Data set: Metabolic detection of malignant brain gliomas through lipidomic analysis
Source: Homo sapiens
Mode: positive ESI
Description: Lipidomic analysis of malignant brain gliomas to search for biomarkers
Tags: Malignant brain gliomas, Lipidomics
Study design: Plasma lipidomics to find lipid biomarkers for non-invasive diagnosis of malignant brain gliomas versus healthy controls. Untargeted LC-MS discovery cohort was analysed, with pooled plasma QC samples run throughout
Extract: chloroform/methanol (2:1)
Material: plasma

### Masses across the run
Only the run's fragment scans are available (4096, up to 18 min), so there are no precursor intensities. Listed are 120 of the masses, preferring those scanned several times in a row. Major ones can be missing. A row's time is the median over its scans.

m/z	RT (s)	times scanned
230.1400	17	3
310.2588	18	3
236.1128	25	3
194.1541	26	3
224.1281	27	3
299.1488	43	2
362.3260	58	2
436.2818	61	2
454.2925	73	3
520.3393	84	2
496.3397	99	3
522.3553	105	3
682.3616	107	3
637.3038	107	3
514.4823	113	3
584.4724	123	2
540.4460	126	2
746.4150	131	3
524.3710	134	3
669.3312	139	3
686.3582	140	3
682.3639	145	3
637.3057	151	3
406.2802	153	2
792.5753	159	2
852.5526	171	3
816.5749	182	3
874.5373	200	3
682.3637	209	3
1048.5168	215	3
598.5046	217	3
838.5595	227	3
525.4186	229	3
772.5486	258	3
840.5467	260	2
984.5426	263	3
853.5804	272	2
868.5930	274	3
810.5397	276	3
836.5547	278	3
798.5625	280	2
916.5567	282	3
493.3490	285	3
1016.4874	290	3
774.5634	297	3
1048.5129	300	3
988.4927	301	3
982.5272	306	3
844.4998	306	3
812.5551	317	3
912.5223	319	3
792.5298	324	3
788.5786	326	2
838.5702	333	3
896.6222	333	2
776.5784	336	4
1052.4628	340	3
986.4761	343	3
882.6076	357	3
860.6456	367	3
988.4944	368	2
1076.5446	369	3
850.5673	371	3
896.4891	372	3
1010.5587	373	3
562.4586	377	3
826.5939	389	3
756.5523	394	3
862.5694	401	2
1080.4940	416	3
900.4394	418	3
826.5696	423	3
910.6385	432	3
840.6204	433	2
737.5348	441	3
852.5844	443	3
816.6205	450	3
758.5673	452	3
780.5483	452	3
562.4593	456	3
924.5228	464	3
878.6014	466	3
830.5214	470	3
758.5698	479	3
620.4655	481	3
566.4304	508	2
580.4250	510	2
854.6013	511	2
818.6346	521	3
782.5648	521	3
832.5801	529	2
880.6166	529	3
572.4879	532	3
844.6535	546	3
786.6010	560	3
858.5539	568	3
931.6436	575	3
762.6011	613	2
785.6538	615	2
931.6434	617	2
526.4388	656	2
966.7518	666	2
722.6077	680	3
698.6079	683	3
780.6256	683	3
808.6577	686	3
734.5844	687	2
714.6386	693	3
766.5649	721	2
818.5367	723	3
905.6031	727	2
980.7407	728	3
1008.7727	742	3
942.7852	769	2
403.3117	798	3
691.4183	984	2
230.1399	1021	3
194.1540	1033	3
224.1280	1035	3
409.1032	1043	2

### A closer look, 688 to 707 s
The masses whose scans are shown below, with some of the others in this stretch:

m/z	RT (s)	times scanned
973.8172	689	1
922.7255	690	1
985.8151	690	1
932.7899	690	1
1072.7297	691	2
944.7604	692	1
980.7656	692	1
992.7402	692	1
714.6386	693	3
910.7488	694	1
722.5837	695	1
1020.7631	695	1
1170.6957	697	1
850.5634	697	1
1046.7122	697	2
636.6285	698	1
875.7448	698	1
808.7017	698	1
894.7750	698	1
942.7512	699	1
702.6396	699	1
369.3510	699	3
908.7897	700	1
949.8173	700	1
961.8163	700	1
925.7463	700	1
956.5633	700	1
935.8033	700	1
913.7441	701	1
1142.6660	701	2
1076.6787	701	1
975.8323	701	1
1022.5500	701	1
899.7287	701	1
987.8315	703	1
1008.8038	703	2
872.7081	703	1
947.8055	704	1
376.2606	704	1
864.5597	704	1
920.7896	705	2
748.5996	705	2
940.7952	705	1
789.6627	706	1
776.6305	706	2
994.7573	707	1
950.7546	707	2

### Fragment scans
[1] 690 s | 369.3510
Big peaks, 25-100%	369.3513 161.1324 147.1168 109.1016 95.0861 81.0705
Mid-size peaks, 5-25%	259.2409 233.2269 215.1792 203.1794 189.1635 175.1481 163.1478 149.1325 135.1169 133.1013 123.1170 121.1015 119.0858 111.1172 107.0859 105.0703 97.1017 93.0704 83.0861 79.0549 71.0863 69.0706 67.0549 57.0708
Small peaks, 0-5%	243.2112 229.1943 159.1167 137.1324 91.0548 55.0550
The ion is C27H45+. Confidence 1.00. Likely class: Steroids and steroid derivatives. May be an in-source fragment.
Peak formulas, by exact mass: 369.3513 = precursor; 243.2112 = C18H27+; 233.2269 = C17H29+; 229.1943 = C17H25+; 215.1792 = C16H23+; 203.1794 = C15H23+; 189.1635 = C14H21+; 175.1481 = C13H19+; 163.1478 = C12H19+; 161.1324 = C12H17+; 159.1167 = C12H15+; 149.1325 = C11H17+; 147.1168 = C11H15+; 137.1324 = C10H17+; 135.1169 = C10H15+; 133.1013 = C10H13+; 123.1170 = C9H15+; 121.1015 = C9H13+; 119.0858 = C9H11+; 111.1172 = C8H15+; 109.1016 = C8H13+; 107.0859 = C8H11+; 105.0703 = C8H9+; 97.1017 = C7H13+; 95.0861 = C7H11+; 93.0704 = C7H9+; 91.0548 = C7H7+; 83.0861 = C6H11+; 81.0705 = C6H9+; 79.0549 = C6H7+; 71.0863 = C5H11+; 69.0706 = C5H9+; 67.0549 = C5H7+; 57.0708 = C4H9+; 55.0550 = C4H7+

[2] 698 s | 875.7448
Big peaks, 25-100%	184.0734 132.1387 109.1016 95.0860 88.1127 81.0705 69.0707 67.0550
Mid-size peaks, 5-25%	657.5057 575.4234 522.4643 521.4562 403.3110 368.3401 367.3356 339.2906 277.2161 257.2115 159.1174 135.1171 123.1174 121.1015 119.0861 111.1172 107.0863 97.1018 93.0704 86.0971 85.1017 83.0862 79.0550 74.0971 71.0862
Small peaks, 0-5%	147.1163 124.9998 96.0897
By mass alone: 159.1174 C12H15+, 135.1171 C10H15+, 132.1387 C7H18NO+, 123.1174 C9H15+, 121.1015 C9H13+, 119.0861 C9H11+, 111.1172 C8H15+, 109.1016 C8H13+, 107.0863 C8H11+, 97.1018 C7H13+, 95.0860 C7H11+, 93.0704 C7H9+, 88.1127 C5H14N+, 86.0971 C5H12N+, 85.1017 C6H13+, 83.0862 C6H11+, 81.0705 C6H9+, 79.0550 C6H7+, 74.0971 C4H12N+, 71.0862 C5H11+, 69.0707 C5H9+, 67.0550 C5H7+.

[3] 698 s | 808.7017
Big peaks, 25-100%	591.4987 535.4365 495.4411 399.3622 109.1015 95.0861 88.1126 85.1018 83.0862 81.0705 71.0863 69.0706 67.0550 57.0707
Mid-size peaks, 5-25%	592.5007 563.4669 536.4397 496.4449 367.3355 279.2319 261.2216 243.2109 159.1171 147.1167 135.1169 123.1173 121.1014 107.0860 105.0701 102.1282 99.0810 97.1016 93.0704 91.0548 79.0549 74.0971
Best ion formula, uncertain: C49H94NO7+. Confidence 0.88. Likely class: Glycerolipids.
Peak formulas, by exact mass: 591.4987 = C37H67O5+; 563.4669 = C35H63O5+; 535.4365 = C33H59O5+; 495.4411 = C31H59O4+; 399.3622 = C28H47O+; 367.3355 = C27H43+; 279.2319 = C18H31O2+; 261.2216 = C18H29O+; 243.2109 = C18H27+; 159.1171 = C12H15+; 147.1167 = C11H15+; 135.1169 = C10H15+; 123.1173 = C9H15+; 121.1014 = C9H13+; 109.1015 = C8H13+; 107.0860 = C8H11+; 105.0701 = C8H9+; 99.0810 = C6H11O+; 97.1016 = C7H13+; 95.0861 = C7H11+; 93.0704 = C7H9+; 91.0548 = C7H7+; 85.1018 = C6H13+; 83.0862 = C6H11+; 81.0705 = C6H9+; 79.0549 = C6H7+; 71.0863 = C5H11+; 69.0706 = C5H9+; 67.0550 = C5H7+; 57.0707 = C4H9+

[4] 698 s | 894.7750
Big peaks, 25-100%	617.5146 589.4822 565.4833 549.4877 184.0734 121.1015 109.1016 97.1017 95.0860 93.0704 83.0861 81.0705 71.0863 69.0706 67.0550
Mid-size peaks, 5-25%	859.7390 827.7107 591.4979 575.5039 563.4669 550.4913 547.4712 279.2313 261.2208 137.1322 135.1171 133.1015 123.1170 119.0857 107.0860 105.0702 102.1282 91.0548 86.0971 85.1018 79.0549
Mass differences fit H2O + NH3 to 859.7390. By mass alone: 135.1171 C10H15+, 133.1015 C10H13+, 123.1170 C9H15+, 121.1015 C9H13+, 119.0857 C9H11+, 109.1016 C8H13+, 107.0860 C8H11+, 105.0702 C8H9+, 102.1282 C6H16N+, 97.1017 C7H13+, 95.0860 C7H11+, 93.0704 C7H9+, 91.0548 C7H7+, 86.0971 C5H12N+, 85.1018 C6H13+, 83.0861 C6H11+, 81.0705 C6H9+, 79.0549 C6H7+, 71.0863 C5H11+, 69.0706 C5H9+, 67.0550 C5H7+.

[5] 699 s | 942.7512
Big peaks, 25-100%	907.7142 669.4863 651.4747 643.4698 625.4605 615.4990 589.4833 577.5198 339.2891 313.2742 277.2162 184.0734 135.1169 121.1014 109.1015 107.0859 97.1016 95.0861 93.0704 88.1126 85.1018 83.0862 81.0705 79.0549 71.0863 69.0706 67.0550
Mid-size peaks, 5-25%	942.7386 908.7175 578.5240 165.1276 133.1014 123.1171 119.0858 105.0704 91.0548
Mass differences fit H2O + NH3 to 907.7142. By mass alone: 135.1169 C10H15+, 133.1014 C10H13+, 123.1171 C9H15+, 121.1014 C9H13+, 119.0858 C9H11+, 109.1015 C8H13+, 107.0859 C8H11+, 105.0704 C8H9+, 97.1016 C7H13+, 95.0861 C7H11+, 93.0704 C7H9+, 91.0548 C7H7+, 88.1126 C5H14N+, 85.1018 C6H13+, 83.0862 C6H11+, 81.0705 C6H9+, 79.0549 C6H7+, 71.0863 C5H11+, 69.0706 C5H9+, 67.0550 C5H7+. Possible markers: 91.0548 (benzyl or tropylium).

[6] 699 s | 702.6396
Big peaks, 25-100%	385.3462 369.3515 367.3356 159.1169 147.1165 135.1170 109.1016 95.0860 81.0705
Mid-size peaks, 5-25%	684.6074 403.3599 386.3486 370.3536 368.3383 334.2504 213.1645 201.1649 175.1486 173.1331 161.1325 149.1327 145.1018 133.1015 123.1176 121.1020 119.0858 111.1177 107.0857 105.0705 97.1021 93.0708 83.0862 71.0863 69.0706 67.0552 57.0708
Likely formula C45H80O4 ([M+NH4]+, ion C45H84NO4+). Confidence 0.80.
Chance of each structure for C45H80O4 [M+NH4]+: 0.07 CCCCCCCCCCCCCCCCC(O)C(=O)OC1CC(O)CC2=CCC3C4CCC(C(C)CCCC(C)C)C4(C)CCC3C21C; 0.04 CCCCCCCCC(O)C(O)CCCCCCCC(=O)OC1CCC2(C)C(=CCC3C2CCC2(C)C(C(C)CCCC(C)C)CCC32)C1; 0.03 CCCCCCCCC=CCCCCCCCC(=O)OC1CCC2(C)C3CCC4(C)C(C(C)CCCC(C)C)CCC4C3CCC2(OO)C1 (in silico); 0.86 something else
Peak formulas, by exact mass: 403.3599 = C27H47O2+; 385.3462 = C27H45O+; 369.3515 = C27H45+; 367.3356 = C27H43+; 334.2504 = C21H34O3+•; 213.1645 = C16H21+; 201.1649 = C15H21+; 175.1486 = C13H19+; 173.1331 = C13H17+; 161.1325 = C12H17+; 159.1169 = C12H15+; 149.1327 = C11H17+; 147.1165 = C11H15+; 145.1018 = C11H13+; 135.1170 = C10H15+; 133.1015 = C10H13+; 123.1176 = C9H15+; 121.1020 = C9H13+; 119.0858 = C9H11+; 111.1177 = C8H15+; 109.1016 = C8H13+; 107.0857 = C8H11+; 105.0705 = C8H9+; 97.1021 = C7H13+; 95.0860 = C7H11+; 93.0708 = C7H9+; 83.0862 = C6H11+; 81.0705 = C6H9+; 71.0863 = C5H11+; 69.0706 = C5H9+; 67.0552 = C5H7+; 57.0708 = C4H9+

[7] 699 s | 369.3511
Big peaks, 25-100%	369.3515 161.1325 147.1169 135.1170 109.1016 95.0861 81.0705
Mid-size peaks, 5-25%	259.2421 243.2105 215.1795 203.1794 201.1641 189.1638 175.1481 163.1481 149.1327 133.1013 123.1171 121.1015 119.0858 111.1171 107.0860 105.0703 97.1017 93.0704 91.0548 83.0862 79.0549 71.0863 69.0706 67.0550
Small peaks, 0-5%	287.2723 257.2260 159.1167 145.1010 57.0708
The ion is C27H45+. Confidence 1.00. Likely class: Steroids and steroid derivatives. May be an in-source fragment.
Peak formulas, by exact mass: 369.3515 = precursor; 287.2723 = C21H35+ (loss of C6H10); 259.2421 = C19H31+; 257.2260 = C19H29+; 243.2105 = C18H27+; 215.1795 = C16H23+; 203.1794 = C15H23+; 201.1641 = C15H21+; 189.1638 = C14H21+; 175.1481 = C13H19+; 163.1481 = C12H19+; 161.1325 = C12H17+; 159.1167 = C12H15+; 149.1327 = C11H17+; 147.1169 = C11H15+; 145.1010 = C11H13+; 135.1170 = C10H15+; 133.1013 = C10H13+; 123.1171 = C9H15+; 121.1015 = C9H13+; 119.0858 = C9H11+; 111.1171 = C8H15+; 109.1016 = C8H13+; 107.0860 = C8H11+; 105.0703 = C8H9+; 97.1017 = C7H13+; 95.0861 = C7H11+; 93.0704 = C7H9+; 91.0548 = C7H7+; 83.0862 = C6H11+; 81.0705 = C6H9+; 79.0549 = C6H7+; 71.0863 = C5H11+; 69.0706 = C5H9+; 67.0550 = C5H7+; 57.0708 = C4H9+

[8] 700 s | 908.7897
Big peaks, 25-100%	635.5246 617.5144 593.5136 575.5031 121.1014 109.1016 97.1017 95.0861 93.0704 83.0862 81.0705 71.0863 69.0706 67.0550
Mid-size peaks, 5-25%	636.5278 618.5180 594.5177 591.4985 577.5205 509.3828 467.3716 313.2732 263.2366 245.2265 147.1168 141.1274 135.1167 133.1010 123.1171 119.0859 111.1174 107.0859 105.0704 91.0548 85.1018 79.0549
Best ion formula, uncertain: C55H106NO8+.
Peak formulas, by exact mass: 635.5246 = C39H71O6+; 593.5136 = C37H69O5+; 591.4985 = C37H67O5+; 577.5205 = C37H69O4+; 575.5031 = C37H67O4+; 509.3828 = C30H53O6+; 313.2732 = C19H37O3+; 263.2366 = C18H31O+; 245.2265 = C18H29+; 147.1168 = C11H15+; 141.1274 = C9H17O+; 135.1167 = C10H15+; 133.1010 = C10H13+; 123.1171 = C9H15+; 121.1014 = C9H13+; 119.0859 = C9H11+; 111.1174 = C8H15+; 109.1016 = C8H13+; 107.0859 = C8H11+; 105.0704 = C8H9+; 97.1017 = C7H13+; 95.0861 = C7H11+; 93.0704 = C7H9+; 91.0548 = C7H7+; 85.1018 = C6H13+; 83.0862 = C6H11+; 81.0705 = C6H9+; 79.0549 = C6H7+; 71.0863 = C5H11+; 69.0706 = C5H9+; 67.0550 = C5H7+

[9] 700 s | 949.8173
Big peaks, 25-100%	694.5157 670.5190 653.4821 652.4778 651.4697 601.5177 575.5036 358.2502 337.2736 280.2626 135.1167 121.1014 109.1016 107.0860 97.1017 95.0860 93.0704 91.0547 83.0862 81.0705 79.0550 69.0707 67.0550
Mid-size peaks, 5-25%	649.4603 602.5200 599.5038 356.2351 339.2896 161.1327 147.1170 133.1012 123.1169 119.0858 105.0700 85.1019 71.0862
Best ion formula, uncertain: C57H109N2O8+. This ion alone may not settle the call. Confidence 0.88.
Peak formulas, by exact mass: 670.5190 = C37H70N2O8+•; 652.4778 = C37H66NO8+; 651.4697 = C37H65NO8+•; 602.5200 = C38H68NO4+; 599.5038 = C34H67N2O6+; 358.2502 = C23H34O3+•; 356.2351 = C23H32O3+•; 339.2896 = C21H39O3+; 337.2736 = C21H37O3+; 280.2626 = C18H34NO+; 161.1327 = C12H17+; 147.1170 = C11H15+; 135.1167 = C10H15+; 133.1012 = C10H13+; 123.1169 = C9H15+; 121.1014 = C9H13+; 119.0858 = C9H11+; 109.1016 = C8H13+; 107.0860 = C8H11+; 105.0700 = C8H9+; 97.1017 = C7H13+; 95.0860 = C7H11+; 93.0704 = C7H9+; 91.0547 = C7H7+; 85.1019 = C6H13+; 83.0862 = C6H11+; 81.0705 = C6H9+; 79.0550 = C6H7+; 71.0862 = C5H11+; 69.0707 = C5H9+; 67.0550 = C5H7+

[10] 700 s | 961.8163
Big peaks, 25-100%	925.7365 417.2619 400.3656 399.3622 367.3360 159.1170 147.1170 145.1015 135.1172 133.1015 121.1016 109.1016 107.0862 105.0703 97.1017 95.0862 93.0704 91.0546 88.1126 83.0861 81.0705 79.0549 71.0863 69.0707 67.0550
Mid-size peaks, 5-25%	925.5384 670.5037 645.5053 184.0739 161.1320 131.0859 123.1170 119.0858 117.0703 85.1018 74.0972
Best ion formula, uncertain: C58H109N2O8+. This ion alone may not settle the call. Confidence 0.81.
Peak formulas, by exact mass: 645.5053 = C35H69N2O8+; 367.3360 = C27H43+; 161.1320 = C12H17+; 159.1170 = C12H15+; 147.1170 = C11H15+; 145.1015 = C11H13+; 135.1172 = C10H15+; 133.1015 = C10H13+; 131.0859 = C10H11+; 123.1170 = C9H15+; 121.1016 = C9H13+; 119.0858 = C9H11+; 117.0703 = C9H9+; 109.1016 = C8H13+; 107.0862 = C8H11+; 105.0703 = C8H9+; 97.1017 = C7H13+; 95.0862 = C7H11+; 93.0704 = C7H9+; 91.0546 = C7H7+; 88.1126 = C5H14N+; 85.1018 = C6H13+; 83.0861 = C6H11+; 81.0705 = C6H9+; 79.0549 = C6H7+; 74.0972 = C4H12N+; 71.0863 = C5H11+; 69.0707 = C5H9+; 67.0550 = C5H7+

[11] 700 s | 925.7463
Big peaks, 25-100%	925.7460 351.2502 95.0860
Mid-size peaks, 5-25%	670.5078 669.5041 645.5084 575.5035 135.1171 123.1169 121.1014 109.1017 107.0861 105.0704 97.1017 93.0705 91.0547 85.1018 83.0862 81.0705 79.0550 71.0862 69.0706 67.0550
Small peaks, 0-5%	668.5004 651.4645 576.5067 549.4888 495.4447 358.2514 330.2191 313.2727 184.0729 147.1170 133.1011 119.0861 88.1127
Best ion formula, uncertain: C56H102NaO8+.
Peak formulas, by exact mass: 925.7460 = precursor; 669.5041 = C40H70NaO6+; 668.5004 = C40H69NaO6+•; 495.4447 = C31H59O4+; 351.2502 = C19H36NaO4+; 313.2727 = C19H37O3+; 147.1170 = C11H15+; 135.1171 = C10H15+; 133.1011 = C10H13+; 123.1169 = C9H15+; 121.1014 = C9H13+; 119.0861 = C9H11+; 109.1017 = C8H13+; 107.0861 = C8H11+; 105.0704 = C8H9+; 97.1017 = C7H13+; 95.0860 = C7H11+; 93.0705 = C7H9+; 91.0547 = C7H7+; 85.1018 = C6H13+; 83.0862 = C6H11+; 81.0705 = C6H9+; 79.0550 = C6H7+; 71.0862 = C5H11+; 69.0706 = C5H9+; 67.0550 = C5H7+

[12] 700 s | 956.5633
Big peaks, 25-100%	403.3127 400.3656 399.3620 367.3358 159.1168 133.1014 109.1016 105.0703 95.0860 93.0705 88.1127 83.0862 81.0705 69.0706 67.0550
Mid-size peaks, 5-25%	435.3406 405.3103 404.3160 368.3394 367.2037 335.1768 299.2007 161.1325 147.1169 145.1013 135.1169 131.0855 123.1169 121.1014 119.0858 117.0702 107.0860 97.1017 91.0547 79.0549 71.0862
By mass alone: 161.1325 C12H17+, 159.1168 C12H15+, 147.1169 C11H15+, 145.1013 C11H13+, 135.1169 C10H15+, 133.1014 C10H13+, 131.0855 C10H11+, 123.1169 C9H15+, 121.1014 C9H13+, 119.0858 C9H11+, 117.0702 C9H9+, 109.1016 C8H13+, 107.0860 C8H11+, 105.0703 C8H9+, 97.1017 C7H13+, 95.0860 C7H11+, 93.0705 C7H9+, 91.0547 C7H7+, 88.1127 C5H14N+, 83.0862 C6H11+, 81.0705 C6H9+, 79.0549 C6H7+, 71.0862 C5H11+, 69.0706 C5H9+, 67.0550 C5H7+. Possible markers: 91.0547 (benzyl or tropylium).

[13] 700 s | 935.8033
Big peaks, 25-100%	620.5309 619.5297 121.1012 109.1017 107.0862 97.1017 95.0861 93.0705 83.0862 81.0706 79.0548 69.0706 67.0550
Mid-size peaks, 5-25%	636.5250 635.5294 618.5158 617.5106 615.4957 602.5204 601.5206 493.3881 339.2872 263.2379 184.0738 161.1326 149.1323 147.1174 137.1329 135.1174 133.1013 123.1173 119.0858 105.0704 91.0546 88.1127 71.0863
Best ion formula, uncertain: C56H107N2O8+. This ion alone may not settle the call. Confidence 0.78.
Peak formulas, by exact mass: 636.5250 = C38H70NO6+; 635.5294 = C39H71O6+; 620.5309 = C38H70NO5+; 617.5106 = C34H69N2O7+; 615.4957 = C34H67N2O7+; 602.5204 = C38H68NO4+; 263.2379 = C18H31O+; 161.1326 = C12H17+; 149.1323 = C11H17+; 147.1174 = C11H15+; 137.1329 = C10H17+; 135.1174 = C10H15+; 133.1013 = C10H13+; 123.1173 = C9H15+; 121.1012 = C9H13+; 119.0858 = C9H11+; 109.1017 = C8H13+; 107.0862 = C8H11+; 105.0704 = C8H9+; 97.1017 = C7H13+; 95.0861 = C7H11+; 93.0705 = C7H9+; 91.0546 = C7H7+; 88.1127 = C5H14N+; 83.0862 = C6H11+; 81.0706 = C6H9+; 79.0548 = C6H7+; 71.0863 = C5H11+; 69.0706 = C5H9+; 67.0550 = C5H7+

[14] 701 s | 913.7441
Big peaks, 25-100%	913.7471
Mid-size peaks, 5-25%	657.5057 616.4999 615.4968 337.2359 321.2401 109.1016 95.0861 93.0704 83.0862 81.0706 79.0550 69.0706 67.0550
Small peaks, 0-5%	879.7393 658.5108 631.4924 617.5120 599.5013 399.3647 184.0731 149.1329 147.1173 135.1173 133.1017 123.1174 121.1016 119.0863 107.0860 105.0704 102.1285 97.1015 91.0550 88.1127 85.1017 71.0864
Best ion formula, uncertain: C55H102NaO8+. This ion alone may not settle the call. Confidence 0.67.
Peak formulas, by exact mass: 913.7471 = precursor; 657.5057 = C39H70NaO6+; 399.3647 = C28H47O+; 321.2401 = C18H34NaO3+; 149.1329 = C11H17+; 147.1173 = C11H15+; 135.1173 = C10H15+; 133.1017 = C10H13+; 123.1174 = C9H15+; 121.1016 = C9H13+; 119.0863 = C9H11+; 109.1016 = C8H13+; 107.0860 = C8H11+; 105.0704 = C8H9+; 97.1015 = C7H13+; 95.0861 = C7H11+; 93.0704 = C7H9+; 91.0550 = C7H7+; 85.1017 = C6H13+; 83.0862 = C6H11+; 81.0706 = C6H9+; 79.0550 = C6H7+; 71.0864 = C5H11+; 69.0706 = C5H9+; 67.0550 = C5H7+

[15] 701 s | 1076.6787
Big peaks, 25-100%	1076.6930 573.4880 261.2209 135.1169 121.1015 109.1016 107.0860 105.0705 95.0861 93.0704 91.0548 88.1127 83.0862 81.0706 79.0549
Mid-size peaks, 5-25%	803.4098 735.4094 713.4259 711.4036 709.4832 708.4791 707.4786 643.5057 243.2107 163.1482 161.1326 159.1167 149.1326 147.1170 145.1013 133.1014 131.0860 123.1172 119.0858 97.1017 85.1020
By mass alone: 163.1482 C12H19+, 161.1326 C12H17+, 159.1167 C12H15+, 149.1326 C11H17+, 147.1170 C11H15+, 145.1013 C11H13+, 135.1169 C10H15+, 133.1014 C10H13+, 131.0860 C10H11+, 123.1172 C9H15+, 121.1015 C9H13+, 119.0858 C9H11+, 109.1016 C8H13+, 107.0860 C8H11+, 105.0705 C8H9+, 97.1017 C7H13+, 95.0861 C7H11+, 93.0704 C7H9+, 91.0548 C7H7+, 88.1127 C5H14N+, 85.1020 C6H13+, 83.0862 C6H11+, 81.0706 C6H9+, 79.0549 C6H7+. Possible markers: 91.0548 (benzyl or tropylium).

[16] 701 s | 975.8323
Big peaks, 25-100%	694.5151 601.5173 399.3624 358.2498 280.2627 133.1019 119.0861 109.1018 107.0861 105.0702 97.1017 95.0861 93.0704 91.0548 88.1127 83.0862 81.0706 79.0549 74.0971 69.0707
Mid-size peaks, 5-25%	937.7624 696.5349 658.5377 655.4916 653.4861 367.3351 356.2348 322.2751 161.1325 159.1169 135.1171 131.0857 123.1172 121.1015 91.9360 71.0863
By mass alone: 161.1325 C12H17+, 159.1169 C12H15+, 135.1171 C10H15+, 133.1019 C10H13+, 131.0857 C10H11+, 123.1172 C9H15+, 121.1015 C9H13+, 119.0861 C9H11+, 109.1018 C8H13+, 107.0861 C8H11+, 105.0702 C8H9+, 97.1017 C7H13+, 95.0861 C7H11+, 93.0704 C7H9+, 91.0548 C7H7+, 88.1127 C5H14N+, 83.0862 C6H11+, 81.0706 C6H9+, 79.0549 C6H7+, 74.0971 C4H12N+, 71.0863 C5H11+, 69.0707 C5H9+. Possible markers: 91.0548 (benzyl or tropylium).

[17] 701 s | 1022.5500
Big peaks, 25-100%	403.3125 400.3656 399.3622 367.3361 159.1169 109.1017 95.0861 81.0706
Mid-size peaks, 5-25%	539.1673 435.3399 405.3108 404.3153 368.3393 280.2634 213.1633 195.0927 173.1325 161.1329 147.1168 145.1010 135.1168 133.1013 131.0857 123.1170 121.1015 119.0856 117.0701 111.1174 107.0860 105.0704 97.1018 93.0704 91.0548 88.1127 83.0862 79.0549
By mass alone: 173.1325 C13H17+, 161.1329 C12H17+, 159.1169 C12H15+, 147.1168 C11H15+, 145.1010 C11H13+, 135.1168 C10H15+, 133.1013 C10H13+, 131.0857 C10H11+, 123.1170 C9H15+, 121.1015 C9H13+, 119.0856 C9H11+, 117.0701 C9H9+, 111.1174 C8H15+, 109.1017 C8H13+, 107.0860 C8H11+, 105.0704 C8H9+, 97.1018 C7H13+, 95.0861 C7H11+, 93.0704 C7H9+, 91.0548 C7H7+, 88.1127 C5H14N+, 83.0862 C6H11+, 81.0706 C6H9+, 79.0549 C6H7+.

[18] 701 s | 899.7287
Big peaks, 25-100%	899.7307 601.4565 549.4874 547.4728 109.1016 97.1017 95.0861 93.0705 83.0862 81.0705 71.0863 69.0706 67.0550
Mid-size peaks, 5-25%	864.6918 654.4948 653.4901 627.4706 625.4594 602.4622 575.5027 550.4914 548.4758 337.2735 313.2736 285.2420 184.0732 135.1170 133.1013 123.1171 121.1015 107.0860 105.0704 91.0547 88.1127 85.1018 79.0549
Best ion formula, uncertain: C54H100NaO8+.
Peak formulas, by exact mass: 899.7307 = precursor; 313.2736 = C19H37O3+; 285.2420 = C17H33O3+; 135.1170 = C10H15+; 133.1013 = C10H13+; 123.1171 = C9H15+; 121.1015 = C9H13+; 109.1016 = C8H13+; 107.0860 = C8H11+; 105.0704 = C8H9+; 97.1017 = C7H13+; 95.0861 = C7H11+; 93.0705 = C7H9+; 91.0547 = C7H7+; 85.1018 = C6H13+; 83.0862 = C6H11+; 81.0705 = C6H9+; 79.0549 = C6H7+; 71.0863 = C5H11+; 69.0706 = C5H9+; 67.0550 = C5H7+

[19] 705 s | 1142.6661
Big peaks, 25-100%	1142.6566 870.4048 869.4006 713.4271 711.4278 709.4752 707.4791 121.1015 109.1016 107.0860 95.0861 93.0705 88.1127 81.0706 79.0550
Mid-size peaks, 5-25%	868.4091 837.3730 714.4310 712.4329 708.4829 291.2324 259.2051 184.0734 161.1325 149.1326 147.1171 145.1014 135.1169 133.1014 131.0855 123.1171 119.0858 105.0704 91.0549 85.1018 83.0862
By mass alone: 161.1325 C12H17+, 149.1326 C11H17+, 147.1171 C11H15+, 145.1014 C11H13+, 135.1169 C10H15+, 133.1014 C10H13+, 131.0855 C10H11+, 123.1171 C9H15+, 121.1015 C9H13+, 119.0858 C9H11+, 109.1016 C8H13+, 107.0860 C8H11+, 105.0704 C8H9+, 95.0861 C7H11+, 93.0705 C7H9+, 91.0549 C7H7+, 88.1127 C5H14N+, 85.1018 C6H13+, 83.0862 C6H11+, 81.0706 C6H9+, 79.0550 C6H7+. Possible markers: 91.0549 (benzyl or tropylium).

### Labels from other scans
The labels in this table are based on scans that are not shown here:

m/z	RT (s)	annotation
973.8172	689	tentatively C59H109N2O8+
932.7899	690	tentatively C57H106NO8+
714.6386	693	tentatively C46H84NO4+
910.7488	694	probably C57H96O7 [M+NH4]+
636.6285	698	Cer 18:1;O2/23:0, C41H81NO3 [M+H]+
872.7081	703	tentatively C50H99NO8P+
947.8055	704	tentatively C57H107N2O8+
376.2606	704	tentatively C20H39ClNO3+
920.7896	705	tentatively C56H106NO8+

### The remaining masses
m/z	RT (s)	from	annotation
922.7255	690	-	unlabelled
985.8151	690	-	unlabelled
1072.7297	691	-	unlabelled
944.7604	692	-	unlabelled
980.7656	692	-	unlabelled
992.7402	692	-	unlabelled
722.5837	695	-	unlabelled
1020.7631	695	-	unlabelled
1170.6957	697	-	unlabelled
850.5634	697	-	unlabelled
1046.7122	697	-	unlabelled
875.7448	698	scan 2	unlabelled
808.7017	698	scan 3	tentatively C49H94NO7+
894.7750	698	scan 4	unlabelled
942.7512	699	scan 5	unlabelled
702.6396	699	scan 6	probably C45H80O4 [M+NH4]+
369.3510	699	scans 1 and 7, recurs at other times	C27H45+ (perhaps background, or a peak's tail)
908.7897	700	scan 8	tentatively C55H106NO8+
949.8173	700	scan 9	tentatively C57H109N2O8+
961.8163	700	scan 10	tentatively C58H109N2O8+
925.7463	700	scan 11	tentatively C56H102NaO8+
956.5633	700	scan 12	unlabelled
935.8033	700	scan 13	tentatively C56H107N2O8+
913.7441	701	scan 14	tentatively C55H102NaO8+
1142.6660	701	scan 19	unlabelled
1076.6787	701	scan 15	unlabelled
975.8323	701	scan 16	unlabelled
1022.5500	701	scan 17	unlabelled
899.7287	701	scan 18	tentatively C54H100NaO8+
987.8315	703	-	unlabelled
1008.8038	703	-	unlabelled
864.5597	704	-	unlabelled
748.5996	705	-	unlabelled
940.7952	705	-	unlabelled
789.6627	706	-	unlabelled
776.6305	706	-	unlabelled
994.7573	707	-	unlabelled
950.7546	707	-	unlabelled